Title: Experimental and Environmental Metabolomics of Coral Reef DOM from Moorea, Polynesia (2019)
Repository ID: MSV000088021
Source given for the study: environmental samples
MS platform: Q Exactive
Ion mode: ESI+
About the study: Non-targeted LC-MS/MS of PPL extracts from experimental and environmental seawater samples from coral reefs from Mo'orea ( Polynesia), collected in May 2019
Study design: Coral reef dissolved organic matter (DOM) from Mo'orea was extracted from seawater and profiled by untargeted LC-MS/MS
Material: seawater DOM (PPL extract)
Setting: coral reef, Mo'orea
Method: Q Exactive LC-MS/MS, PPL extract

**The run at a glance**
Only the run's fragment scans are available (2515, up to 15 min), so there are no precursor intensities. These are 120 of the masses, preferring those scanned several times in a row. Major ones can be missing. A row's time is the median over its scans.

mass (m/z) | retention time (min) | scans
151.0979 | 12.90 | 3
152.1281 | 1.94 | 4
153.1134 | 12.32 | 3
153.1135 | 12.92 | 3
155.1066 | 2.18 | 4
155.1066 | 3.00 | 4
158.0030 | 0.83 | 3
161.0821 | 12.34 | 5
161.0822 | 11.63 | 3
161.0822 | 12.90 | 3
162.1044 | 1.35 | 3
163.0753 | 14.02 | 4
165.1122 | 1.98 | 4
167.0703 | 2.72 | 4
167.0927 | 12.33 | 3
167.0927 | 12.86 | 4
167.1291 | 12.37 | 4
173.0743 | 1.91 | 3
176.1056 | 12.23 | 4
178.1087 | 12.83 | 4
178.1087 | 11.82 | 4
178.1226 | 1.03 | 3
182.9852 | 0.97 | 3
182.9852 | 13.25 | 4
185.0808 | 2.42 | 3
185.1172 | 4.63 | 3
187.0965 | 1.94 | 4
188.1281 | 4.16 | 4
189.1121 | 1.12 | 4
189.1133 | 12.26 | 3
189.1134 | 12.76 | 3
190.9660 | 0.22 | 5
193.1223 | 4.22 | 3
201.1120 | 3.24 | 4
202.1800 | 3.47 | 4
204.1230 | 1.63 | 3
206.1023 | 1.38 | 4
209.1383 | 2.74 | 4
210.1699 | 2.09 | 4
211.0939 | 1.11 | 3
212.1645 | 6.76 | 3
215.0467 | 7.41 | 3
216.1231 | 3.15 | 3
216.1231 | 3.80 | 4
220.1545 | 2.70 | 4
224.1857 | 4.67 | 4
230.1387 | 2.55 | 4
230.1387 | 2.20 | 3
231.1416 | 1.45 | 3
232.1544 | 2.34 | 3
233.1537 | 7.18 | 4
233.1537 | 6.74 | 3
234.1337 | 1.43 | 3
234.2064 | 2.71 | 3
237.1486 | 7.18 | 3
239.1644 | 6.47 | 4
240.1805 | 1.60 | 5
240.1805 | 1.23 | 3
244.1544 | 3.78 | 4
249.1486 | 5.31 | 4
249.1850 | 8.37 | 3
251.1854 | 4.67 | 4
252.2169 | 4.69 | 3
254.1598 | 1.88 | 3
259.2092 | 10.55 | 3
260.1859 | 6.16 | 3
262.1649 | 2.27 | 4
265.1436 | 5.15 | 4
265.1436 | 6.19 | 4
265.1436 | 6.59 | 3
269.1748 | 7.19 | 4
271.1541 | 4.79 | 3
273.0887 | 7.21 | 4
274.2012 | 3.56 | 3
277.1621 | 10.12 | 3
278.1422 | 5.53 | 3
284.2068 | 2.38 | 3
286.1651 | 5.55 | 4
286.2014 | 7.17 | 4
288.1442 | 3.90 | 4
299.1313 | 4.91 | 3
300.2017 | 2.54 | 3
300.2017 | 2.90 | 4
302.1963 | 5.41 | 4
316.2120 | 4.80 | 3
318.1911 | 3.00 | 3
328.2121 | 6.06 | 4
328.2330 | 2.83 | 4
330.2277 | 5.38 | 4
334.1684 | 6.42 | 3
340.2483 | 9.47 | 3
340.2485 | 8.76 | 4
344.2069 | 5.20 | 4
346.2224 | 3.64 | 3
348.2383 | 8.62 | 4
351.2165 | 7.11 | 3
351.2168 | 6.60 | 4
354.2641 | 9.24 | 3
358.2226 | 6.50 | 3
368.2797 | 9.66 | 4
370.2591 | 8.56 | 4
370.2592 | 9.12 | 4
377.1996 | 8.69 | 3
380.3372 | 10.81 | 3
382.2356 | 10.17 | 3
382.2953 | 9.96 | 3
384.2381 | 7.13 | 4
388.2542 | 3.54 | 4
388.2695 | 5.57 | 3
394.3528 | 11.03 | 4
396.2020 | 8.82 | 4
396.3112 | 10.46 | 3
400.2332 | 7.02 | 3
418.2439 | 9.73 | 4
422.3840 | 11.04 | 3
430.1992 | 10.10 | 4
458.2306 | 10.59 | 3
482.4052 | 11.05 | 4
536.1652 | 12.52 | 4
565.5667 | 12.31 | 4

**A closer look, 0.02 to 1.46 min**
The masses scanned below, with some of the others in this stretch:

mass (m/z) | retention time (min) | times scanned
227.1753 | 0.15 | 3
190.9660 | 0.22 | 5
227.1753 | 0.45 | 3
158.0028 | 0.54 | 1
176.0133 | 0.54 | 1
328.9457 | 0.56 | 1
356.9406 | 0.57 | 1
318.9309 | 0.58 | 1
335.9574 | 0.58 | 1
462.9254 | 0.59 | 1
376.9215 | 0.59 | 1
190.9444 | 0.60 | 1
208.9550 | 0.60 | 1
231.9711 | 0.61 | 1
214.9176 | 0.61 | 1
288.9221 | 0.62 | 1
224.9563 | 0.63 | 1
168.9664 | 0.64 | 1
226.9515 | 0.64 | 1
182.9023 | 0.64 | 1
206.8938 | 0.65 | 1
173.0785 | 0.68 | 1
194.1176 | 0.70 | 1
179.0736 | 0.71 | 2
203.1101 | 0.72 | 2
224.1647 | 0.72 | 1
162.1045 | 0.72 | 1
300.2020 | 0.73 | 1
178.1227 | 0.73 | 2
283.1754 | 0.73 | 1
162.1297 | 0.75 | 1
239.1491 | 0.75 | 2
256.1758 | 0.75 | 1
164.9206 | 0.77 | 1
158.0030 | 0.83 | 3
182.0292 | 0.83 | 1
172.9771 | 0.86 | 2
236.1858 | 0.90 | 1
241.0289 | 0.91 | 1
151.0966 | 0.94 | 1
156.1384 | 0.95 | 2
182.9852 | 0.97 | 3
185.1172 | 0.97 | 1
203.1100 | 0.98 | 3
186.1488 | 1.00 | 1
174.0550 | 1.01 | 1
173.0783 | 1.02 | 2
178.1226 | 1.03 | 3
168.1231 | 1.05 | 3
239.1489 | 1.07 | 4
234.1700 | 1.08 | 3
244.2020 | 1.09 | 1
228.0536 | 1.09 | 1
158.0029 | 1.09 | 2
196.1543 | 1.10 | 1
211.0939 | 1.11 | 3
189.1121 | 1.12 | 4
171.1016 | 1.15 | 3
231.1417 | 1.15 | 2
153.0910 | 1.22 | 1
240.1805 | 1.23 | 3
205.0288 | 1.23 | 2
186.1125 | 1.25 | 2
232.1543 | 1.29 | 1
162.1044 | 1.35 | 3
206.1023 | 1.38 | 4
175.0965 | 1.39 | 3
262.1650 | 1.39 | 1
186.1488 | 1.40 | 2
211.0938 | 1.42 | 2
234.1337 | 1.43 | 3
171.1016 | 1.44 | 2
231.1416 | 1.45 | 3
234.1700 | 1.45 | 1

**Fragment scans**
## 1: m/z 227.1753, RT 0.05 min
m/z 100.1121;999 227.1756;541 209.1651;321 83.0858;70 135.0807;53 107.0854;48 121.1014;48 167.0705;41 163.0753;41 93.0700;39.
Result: The ion is C12H23N2O2+.
Peaks:
m/z 83.0858 C6H11+
m/z 100.1121 C6H14N+
m/z 107.0854 C8H11+
m/z 135.0807 C9H11O+
m/z 209.1651 C12H21N2O+
m/z 227.1756 C12H23N2O2+ precursor

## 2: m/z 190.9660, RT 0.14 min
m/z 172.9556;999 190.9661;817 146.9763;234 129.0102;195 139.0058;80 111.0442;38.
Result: Ion C7H5Cl2O2+, likely [M+H]+ of C7H4Cl2O2; structure open. Likely class: Benzene and substituted derivatives.
Peaks:
m/z 146.9763 C6H5Cl2+
m/z 172.9556 C7H3Cl2O+
m/z 190.9661 C7H5Cl2O2+ precursor
Chance of each structure for C7H4Cl2O2 [M+H]+:
2,4-Dichlorobenzoic acid, O=C(O)c1ccc(Cl)cc1Cl: 0.30
2,6-dichlorobenzoic acid, O=C(O)c1c(Cl)cccc1Cl: 0.10
2,5-dichlorobenzoic acid, O=C(O)c1cc(Cl)ccc1Cl: 0.09
3,4-dichlorobenzoic acid, O=C(O)c1ccc(Cl)c(Cl)c1: 0.05
2,3-dichlorobenzoic acid, O=C(O)c1cccc(Cl)c1Cl: 0.05
none of these: 0.41

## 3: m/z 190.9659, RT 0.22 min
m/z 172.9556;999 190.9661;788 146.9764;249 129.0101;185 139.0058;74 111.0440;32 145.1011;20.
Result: Ion C7H5Cl2O2+, likely [M+H]+ of C7H4Cl2O2; structure open. Likely class: Benzene and substituted derivatives.
Peaks:
m/z 146.9764 C6H5Cl2+
m/z 172.9556 C7H3Cl2O+
m/z 190.9661 C7H5Cl2O2+ precursor
Chance of each structure for C7H4Cl2O2 [M+H]+:
2,4-Dichlorobenzoic acid, O=C(O)c1ccc(Cl)cc1Cl: 0.30
2,6-dichlorobenzoic acid, O=C(O)c1c(Cl)cccc1Cl: 0.10
2,5-dichlorobenzoic acid, O=C(O)c1cc(Cl)ccc1Cl: 0.09
3,4-dichlorobenzoic acid, O=C(O)c1ccc(Cl)c(Cl)c1: 0.05
2,3-dichlorobenzoic acid, O=C(O)c1cccc(Cl)c1Cl: 0.05
none of these: 0.41

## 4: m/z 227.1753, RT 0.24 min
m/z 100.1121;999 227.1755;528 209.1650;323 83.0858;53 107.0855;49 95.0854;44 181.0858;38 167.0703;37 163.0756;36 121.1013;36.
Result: The ion is C12H23N2O2+.
Peaks:
m/z 83.0858 C6H11+
m/z 95.0854 C7H11+
m/z 100.1121 C6H14N+
m/z 107.0855 C8H11+
m/z 209.1650 C12H21N2O+
m/z 227.1755 C12H23N2O2+ precursor

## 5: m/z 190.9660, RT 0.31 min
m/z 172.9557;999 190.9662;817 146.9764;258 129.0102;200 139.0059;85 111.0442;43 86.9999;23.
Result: Ion C7H5Cl2O2+, likely [M+H]+ of C7H4Cl2O2; structure open. Likely class: Benzene and substituted derivatives.
Peaks:
m/z 146.9764 C6H5Cl2+
m/z 172.9557 C7H3Cl2O+
m/z 190.9662 C7H5Cl2O2+ precursor
Chance of each structure for C7H4Cl2O2 [M+H]+:
2,4-Dichlorobenzoic acid, O=C(O)c1ccc(Cl)cc1Cl: 0.30
2,6-dichlorobenzoic acid, O=C(O)c1c(Cl)cccc1Cl: 0.10
2,5-dichlorobenzoic acid, O=C(O)c1cc(Cl)ccc1Cl: 0.09
3,4-dichlorobenzoic acid, O=C(O)c1ccc(Cl)c(Cl)c1: 0.05
2,3-dichlorobenzoic acid, O=C(O)c1cccc(Cl)c1Cl: 0.05
none of these: 0.41

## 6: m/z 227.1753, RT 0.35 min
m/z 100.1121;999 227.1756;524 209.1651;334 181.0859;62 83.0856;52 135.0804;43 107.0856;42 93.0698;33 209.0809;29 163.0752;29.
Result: The ion is C12H23N2O2+.
Peaks:
m/z 83.0856 C6H11+
m/z 100.1121 C6H14N+
m/z 107.0856 C8H11+
m/z 135.0804 C9H11O+
m/z 209.1651 C12H21N2O+
m/z 227.1756 C12H23N2O2+ precursor

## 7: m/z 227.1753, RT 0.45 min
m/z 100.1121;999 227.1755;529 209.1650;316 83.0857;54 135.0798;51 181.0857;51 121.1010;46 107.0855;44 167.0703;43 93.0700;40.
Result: The ion is C12H23N2O2+.
Peaks:
m/z 83.0857 C6H11+
m/z 100.1121 C6H14N+
m/z 107.0855 C8H11+
m/z 135.0798 C9H11O+
m/z 209.1650 C12H21N2O+
m/z 227.1755 C12H23N2O2+ precursor

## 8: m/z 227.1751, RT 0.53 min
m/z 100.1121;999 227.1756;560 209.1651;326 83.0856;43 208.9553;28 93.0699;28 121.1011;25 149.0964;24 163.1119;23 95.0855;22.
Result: The ion is C12H23N2O2+.
Peaks:
m/z 83.0856 C6H11+
m/z 100.1121 C6H14N+
m/z 209.1651 C12H21N2O+
m/z 227.1756 C12H23N2O2+ precursor

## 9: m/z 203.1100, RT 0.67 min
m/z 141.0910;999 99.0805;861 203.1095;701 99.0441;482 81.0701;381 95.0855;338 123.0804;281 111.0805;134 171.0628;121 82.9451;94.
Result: Ion formula probably C10H19O2S+.
Peaks:
m/z 81.0701 C6H9+
m/z 95.0855 C7H11+
m/z 99.0441 C5H7O2+
m/z 99.0805 C6H11O+
m/z 111.0805 C7H11O+
m/z 141.0910 C8H13O2+
m/z 203.1095 C10H19O2S+ precursor

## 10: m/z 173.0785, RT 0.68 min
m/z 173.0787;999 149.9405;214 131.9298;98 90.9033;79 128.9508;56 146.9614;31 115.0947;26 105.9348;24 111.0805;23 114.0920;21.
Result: Reads as inorganic or metal-containing ion. A better scan would help confirm this.

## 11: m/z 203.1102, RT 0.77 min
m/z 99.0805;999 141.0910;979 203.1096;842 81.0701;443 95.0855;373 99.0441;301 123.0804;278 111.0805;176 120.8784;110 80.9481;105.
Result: Ion formula probably C10H19O2S+.
Peaks:
m/z 81.0701 C6H9+
m/z 95.0855 C7H11+
m/z 99.0441 C5H7O2+
m/z 99.0805 C6H11O+
m/z 111.0805 C7H11O+
m/z 141.0910 C8H13O2+
m/z 203.1096 C10H19O2S+ precursor

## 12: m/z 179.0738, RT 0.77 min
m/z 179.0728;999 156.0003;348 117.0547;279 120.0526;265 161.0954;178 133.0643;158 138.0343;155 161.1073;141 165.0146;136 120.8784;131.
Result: The ion is C7H15O3S+. A better scan would help confirm this.

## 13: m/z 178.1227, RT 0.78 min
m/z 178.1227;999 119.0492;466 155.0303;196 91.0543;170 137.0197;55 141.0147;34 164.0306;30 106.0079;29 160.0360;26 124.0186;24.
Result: The ion is C11H16NO+.
Peaks:
m/z 91.0543 C7H7+
m/z 119.0492 C8H7O+
m/z 178.1227 C11H16NO+ precursor

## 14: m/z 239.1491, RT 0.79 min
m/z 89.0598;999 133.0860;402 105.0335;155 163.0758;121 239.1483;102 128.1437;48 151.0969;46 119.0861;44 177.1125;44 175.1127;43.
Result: Tentatively pentaethylene glycol, OCCOCCOCCOCCOCCO (C10H22O6, [M+H]+). Likely class: Organooxygen compounds.
Peaks:
m/z 89.0598 C4H9O2+
m/z 105.0335 C7H5O+
m/z 119.0861 C9H11+
m/z 151.0969 C6H15O4+
m/z 177.1125 C8H17O4+
m/z 239.1483 C10H23O6+ precursor
Chance of each structure for C10H22O6 [M+H]+:
pentaethylene glycol, OCCOCCOCCOCCOCCO: 0.62
none of these: 0.38

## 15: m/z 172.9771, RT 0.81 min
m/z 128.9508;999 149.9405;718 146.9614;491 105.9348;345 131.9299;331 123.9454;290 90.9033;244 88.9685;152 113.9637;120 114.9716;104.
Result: Reads as inorganic or metal-containing ion.

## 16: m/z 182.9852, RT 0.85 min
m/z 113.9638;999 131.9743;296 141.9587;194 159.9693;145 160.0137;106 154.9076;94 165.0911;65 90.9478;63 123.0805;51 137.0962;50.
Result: Probably not a sample metabolite as such: iron adduct ion, FeC5H7N2O2+.

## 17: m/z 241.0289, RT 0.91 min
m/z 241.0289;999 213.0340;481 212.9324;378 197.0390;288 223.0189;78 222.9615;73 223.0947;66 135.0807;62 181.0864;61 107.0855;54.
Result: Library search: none. Formula: undetermined. Losses from the precursor: H2O to 223.0189, CO to 213.0340, CO2 to 197.0390.

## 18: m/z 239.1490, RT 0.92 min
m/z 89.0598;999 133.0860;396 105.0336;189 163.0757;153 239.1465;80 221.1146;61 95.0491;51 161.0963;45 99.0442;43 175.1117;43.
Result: Likely pentaethylene glycol, OCCOCCOCCOCCOCCO or a close isomer (C10H22O6, [M+H]+). A better scan would help confirm this.
Peaks:
m/z 89.0598 C4H9O2+
m/z 95.0491 C6H7O+
m/z 99.0442 C5H7O2+
m/z 105.0336 C7H5O+
m/z 239.1465 C10H23O6+ precursor
Chance of each structure for C10H22O6 [M+H]+:
pentaethylene glycol, OCCOCCOCCOCCOCCO: 0.43
none of these: 0.57

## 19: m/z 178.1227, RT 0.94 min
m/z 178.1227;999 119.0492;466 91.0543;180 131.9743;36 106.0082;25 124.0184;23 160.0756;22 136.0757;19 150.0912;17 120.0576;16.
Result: The ion is C11H16NO+.
Peaks:
m/z 91.0543 C7H7+
m/z 119.0492 C8H7O+
m/z 136.0757 C8H10NO+
m/z 178.1227 C11H16NO+ precursor
Chance of each structure for C11H16NO [M]+:
trimethyl(phenacyl)azanium, C[N+](C)(C)CC(=O)c1ccccc1: 0.14
(2-formylphenyl)methyl-trimethylazanium, C[N+](C)(C)Cc1ccccc1C=O: 0.09
trimethyl-(4-methylbenzoyl)azanium, Cc1ccc(C(=O)[N+](C)(C)C)cc1: 0.07
[(E)-2-(4-hydroxyphenyl)ethenyl]-trimethylazanium, C[N+](C)(C)C=Cc1ccc(O)cc1: 0.06
none of these: 0.64

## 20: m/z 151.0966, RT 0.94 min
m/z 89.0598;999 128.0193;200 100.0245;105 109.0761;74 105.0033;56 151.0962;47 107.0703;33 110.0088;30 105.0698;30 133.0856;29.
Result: [M+H]+ of C6H14O4, probably Triethylene glycol, OCCOCCOCCO. Likely class: Organooxygen compounds.
Peaks:
m/z 89.0598 C4H9O2+ (piece *CCOCCO)
m/z 151.0962 C6H15O4+ precursor
Chance of each structure for C6H14O4 [M+H]+:
Triethylene glycol, OCCOCCOCCO: 0.80
none of these: 0.20

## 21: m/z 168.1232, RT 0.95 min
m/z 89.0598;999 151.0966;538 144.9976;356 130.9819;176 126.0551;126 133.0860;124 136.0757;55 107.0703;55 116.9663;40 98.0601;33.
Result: Ion C6H18NO4+, likely [M+NH4]+ of C6H14O4; structure open.
Peaks:
m/z 89.0598 C4H9O2+
m/z 107.0703 C4H11O3+
m/z 151.0966 C6H15O4+
Chance of each structure for C6H14O4 [M+NH4]+:
Triethylene glycol, OCCOCCOCCO: 0.30
none of these: 0.70

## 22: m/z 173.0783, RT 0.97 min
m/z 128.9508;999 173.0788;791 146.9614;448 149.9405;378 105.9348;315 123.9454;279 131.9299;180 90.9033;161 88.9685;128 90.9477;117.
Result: Elutes with scan 20, and together they fit one molecule, C6H14O4, as [M+H]+ there and [M+Na]+ here. So this ion is probably C6H14NaO4+.

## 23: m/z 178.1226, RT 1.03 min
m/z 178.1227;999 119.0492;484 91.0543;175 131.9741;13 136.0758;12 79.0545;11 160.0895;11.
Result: The ion is C11H16NO+.
Peaks:
m/z 91.0543 C7H7+
m/z 119.0492 C8H7O+
m/z 178.1227 C11H16NO+ precursor
Chance of each structure for C11H16NO [M]+:
trimethyl(phenacyl)azanium, C[N+](C)(C)CC(=O)c1ccccc1: 0.51
none of these: 0.49

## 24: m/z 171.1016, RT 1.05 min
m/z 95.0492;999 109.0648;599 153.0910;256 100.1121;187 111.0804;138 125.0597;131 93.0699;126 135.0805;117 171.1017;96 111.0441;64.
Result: The ion is C9H15O3+.
Peaks:
m/z 93.0699 C7H9+
m/z 95.0492 C6H7O+
m/z 109.0648 C7H9O+
m/z 111.0441 C6H7O2+
m/z 111.0804 C7H11O+
m/z 125.0597 C7H9O2+
m/z 135.0805 C9H11O+
m/z 153.0910 C9H13O2+
m/z 171.1017 C9H15O3+ precursor

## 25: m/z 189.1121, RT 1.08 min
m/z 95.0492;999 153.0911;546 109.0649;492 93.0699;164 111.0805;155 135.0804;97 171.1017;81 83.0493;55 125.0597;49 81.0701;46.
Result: The ion is C9H17O4+.
Peaks:
m/z 81.0701 C6H9+
m/z 83.0493 C5H7O+
m/z 93.0699 C7H9+
m/z 95.0492 C6H7O+
m/z 109.0649 C7H9O+
m/z 111.0805 C7H11O+
m/z 125.0597 C7H9O2+
m/z 135.0804 C9H11O+
m/z 153.0911 C9H13O2+
m/z 171.1017 C9H15O3+

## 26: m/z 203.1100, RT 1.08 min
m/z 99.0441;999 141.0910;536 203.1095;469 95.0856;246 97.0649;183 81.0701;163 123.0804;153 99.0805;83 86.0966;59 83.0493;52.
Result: Ion formula probably C10H19O2S+.
Peaks:
m/z 81.0701 C6H9+
m/z 83.0493 C5H7O+
m/z 95.0856 C7H11+
m/z 97.0649 C6H9O+
m/z 99.0441 C5H7O2+
m/z 99.0805 C6H11O+
m/z 141.0910 C8H13O2+
m/z 203.1095 C10H19O2S+ precursor

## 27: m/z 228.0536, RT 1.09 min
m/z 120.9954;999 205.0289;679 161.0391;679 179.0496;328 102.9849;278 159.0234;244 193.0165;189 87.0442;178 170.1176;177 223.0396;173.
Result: Ion C6H14NO6S+, likely [M+NH4]+ of C6H10O6S; structure open. Much of the strong signal is not assigned to this ion.

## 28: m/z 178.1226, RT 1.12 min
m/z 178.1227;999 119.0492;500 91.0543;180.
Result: The ion is C11H16NO+.
Peaks:
m/z 91.0543 C7H7+
m/z 119.0492 C8H7O+
m/z 178.1227 C11H16NO+ precursor

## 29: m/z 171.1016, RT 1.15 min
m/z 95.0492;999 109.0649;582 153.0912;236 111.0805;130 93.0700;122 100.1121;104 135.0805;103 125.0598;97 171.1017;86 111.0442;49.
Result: The ion is C9H15O3+.
Peaks:
m/z 93.0700 C7H9+
m/z 95.0492 C6H7O+
m/z 109.0649 C7H9O+
m/z 111.0442 C6H7O2+
m/z 111.0805 C7H11O+
m/z 125.0598 C7H9O2+
m/z 135.0805 C9H11O+
m/z 153.0912 C9H13O2+
m/z 171.1017 C9H15O3+ precursor

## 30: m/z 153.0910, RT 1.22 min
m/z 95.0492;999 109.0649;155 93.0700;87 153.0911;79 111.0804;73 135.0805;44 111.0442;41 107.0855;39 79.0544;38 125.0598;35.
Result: The ion is C9H13O2+.
Peaks:
m/z 93.0700 C7H9+
m/z 95.0492 C6H7O+
m/z 109.0649 C7H9O+
m/z 111.0442 C6H7O2+
m/z 111.0804 C7H11O+
m/z 135.0805 C9H11O+
m/z 153.0911 C9H13O2+ precursor

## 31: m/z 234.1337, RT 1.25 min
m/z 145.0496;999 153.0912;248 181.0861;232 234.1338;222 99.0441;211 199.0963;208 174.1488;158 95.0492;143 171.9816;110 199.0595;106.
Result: Ion C10H20NO5+, likely [M+NH4]+ of C10H16O5; structure open.
Peaks:
m/z 95.0492 C6H7O+
m/z 99.0441 C5H7O2+
m/z 145.0496 C6H9O4+
m/z 153.0912 C9H13O2+
m/z 181.0861 C10H13O3+
m/z 199.0963 C10H15O4+
m/z 234.1338 C10H20NO5+ precursor

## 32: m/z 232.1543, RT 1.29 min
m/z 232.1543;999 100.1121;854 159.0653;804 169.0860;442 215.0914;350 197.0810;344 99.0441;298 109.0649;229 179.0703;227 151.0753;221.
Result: The ion is C11H22NO4+.
Peaks:
m/z 99.0441 C5H7O2+
m/z 100.1121 C6H14N+
m/z 109.0649 C7H9O+
m/z 151.0753 C9H11O2+
m/z 159.0653 C7H11O4+
m/z 169.0860 C9H13O3+
m/z 232.1543 C11H22NO4+ precursor

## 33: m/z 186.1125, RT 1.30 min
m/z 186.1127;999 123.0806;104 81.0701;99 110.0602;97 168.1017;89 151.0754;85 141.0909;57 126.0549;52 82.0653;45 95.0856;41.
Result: The ion is C9H16NO3+.
Peaks:
m/z 81.0701 C6H9+
m/z 82.0653 C5H8N+
m/z 95.0856 C7H11+
m/z 110.0602 C6H8NO+
m/z 126.0549 C6H8NO2+
m/z 141.0909 C8H13O2+
m/z 151.0754 C9H11O2+
m/z 168.1017 C9H14NO2+
m/z 186.1127 C9H16NO3+ precursor

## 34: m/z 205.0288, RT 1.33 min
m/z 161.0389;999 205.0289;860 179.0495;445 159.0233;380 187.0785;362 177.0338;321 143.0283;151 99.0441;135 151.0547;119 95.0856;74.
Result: Probably not a sample metabolite as such: calcium adduct ion, CaC11H10Na+.

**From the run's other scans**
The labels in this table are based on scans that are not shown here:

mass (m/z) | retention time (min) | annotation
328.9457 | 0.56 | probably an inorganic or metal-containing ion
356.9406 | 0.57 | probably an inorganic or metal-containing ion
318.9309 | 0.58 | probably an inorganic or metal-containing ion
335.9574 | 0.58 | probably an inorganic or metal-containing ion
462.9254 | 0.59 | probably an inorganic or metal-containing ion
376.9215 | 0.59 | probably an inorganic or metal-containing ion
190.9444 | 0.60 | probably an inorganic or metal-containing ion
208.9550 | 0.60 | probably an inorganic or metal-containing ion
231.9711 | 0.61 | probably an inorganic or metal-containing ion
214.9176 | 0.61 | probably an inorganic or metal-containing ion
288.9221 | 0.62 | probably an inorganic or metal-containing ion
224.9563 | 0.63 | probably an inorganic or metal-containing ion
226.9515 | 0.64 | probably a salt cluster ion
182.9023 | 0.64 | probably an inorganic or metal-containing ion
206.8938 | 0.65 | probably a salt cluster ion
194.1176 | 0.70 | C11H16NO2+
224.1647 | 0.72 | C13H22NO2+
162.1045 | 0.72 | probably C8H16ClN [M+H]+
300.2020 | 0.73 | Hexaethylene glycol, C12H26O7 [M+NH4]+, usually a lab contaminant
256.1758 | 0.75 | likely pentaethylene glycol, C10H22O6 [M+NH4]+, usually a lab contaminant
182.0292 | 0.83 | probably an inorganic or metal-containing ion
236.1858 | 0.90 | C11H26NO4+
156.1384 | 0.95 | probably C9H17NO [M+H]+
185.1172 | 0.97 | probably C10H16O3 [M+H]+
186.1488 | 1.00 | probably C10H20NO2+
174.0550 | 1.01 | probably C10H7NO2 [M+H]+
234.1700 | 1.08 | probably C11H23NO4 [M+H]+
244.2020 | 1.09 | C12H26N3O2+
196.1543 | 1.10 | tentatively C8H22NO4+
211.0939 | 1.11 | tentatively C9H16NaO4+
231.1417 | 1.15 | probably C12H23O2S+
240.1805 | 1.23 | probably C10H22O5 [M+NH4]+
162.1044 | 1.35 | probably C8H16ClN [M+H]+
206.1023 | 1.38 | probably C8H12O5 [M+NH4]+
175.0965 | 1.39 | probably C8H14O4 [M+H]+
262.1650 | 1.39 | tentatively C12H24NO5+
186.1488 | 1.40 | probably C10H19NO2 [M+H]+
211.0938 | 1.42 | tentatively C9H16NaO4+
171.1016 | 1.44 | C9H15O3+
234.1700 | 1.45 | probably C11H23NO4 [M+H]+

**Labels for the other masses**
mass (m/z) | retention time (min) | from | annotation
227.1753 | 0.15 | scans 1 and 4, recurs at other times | C12H23N2O2+ (perhaps background, or a peak's tail)
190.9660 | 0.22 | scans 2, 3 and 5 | probably C7H4Cl2O2 [M+H]+
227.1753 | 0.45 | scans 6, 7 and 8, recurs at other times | C12H23N2O2+ (perhaps background, or a peak's tail)
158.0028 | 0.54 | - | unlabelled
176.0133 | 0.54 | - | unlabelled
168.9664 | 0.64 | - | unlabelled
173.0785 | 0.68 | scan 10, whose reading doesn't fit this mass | unlabelled
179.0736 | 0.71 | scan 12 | probably C7H15O3S+
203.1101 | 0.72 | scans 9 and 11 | tentatively C10H19O2S+
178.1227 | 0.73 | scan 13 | C11H16NO+
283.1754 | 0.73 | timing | probably [M+H]+ of the molecule that gives 300.2020 (Hexaethylene glycol), usually a lab contaminant
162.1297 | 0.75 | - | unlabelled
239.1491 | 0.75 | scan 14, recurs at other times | tentatively pentaethylene glycol, C10H22O6 [M+H]+, usually a lab contaminant (perhaps background, or a peak's tail)
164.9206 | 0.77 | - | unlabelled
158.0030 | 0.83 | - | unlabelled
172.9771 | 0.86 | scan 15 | probably an inorganic or metal-containing ion
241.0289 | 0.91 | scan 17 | unlabelled
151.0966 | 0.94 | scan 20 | likely Triethylene glycol, C6H14O4 [M+H]+, usually a lab contaminant
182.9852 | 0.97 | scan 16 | probably an iron adduct ion
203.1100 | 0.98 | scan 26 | tentatively C10H19O2S+
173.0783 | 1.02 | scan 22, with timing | probably [M+Na]+ of the molecule that gives 151.0966 (likely Triethylene glycol), usually a lab contaminant
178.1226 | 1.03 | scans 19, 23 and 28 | C11H16NO+
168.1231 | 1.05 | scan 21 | probably C6H14O4 [M+NH4]+
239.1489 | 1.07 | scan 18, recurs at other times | likely pentaethylene glycol or an isomer, C10H22O6 [M+H]+, usually a lab contaminant (perhaps background, or a peak's tail)
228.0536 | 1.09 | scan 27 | probably C6H10O6S [M+NH4]+ (the spectrum may be mixed)
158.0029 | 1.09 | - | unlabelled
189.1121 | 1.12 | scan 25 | C9H17O4+
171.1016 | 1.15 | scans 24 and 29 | C9H15O3+
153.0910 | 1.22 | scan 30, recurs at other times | C9H13O2+ (perhaps background, or a peak's tail)
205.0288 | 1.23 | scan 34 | probably a calcium adduct ion
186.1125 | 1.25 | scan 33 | C9H16NO3+
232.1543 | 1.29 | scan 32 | C11H22NO4+
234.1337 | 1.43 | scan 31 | probably C10H16O5 [M+NH4]+
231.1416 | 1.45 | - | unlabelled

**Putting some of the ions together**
- At 0.73 min, 2 masses probably come from one molecule, Hexaethylene glycol (C12H26O7), usually a lab contaminant: 300.2020 [M+NH4]+ and 283.1754 [M+H]+.
- At 0.94 min, 2 masses probably come from one molecule, likely Triethylene glycol (C6H14O4), usually a lab contaminant: 151.0966 [M+H]+ and 173.0783 [M+Na]+.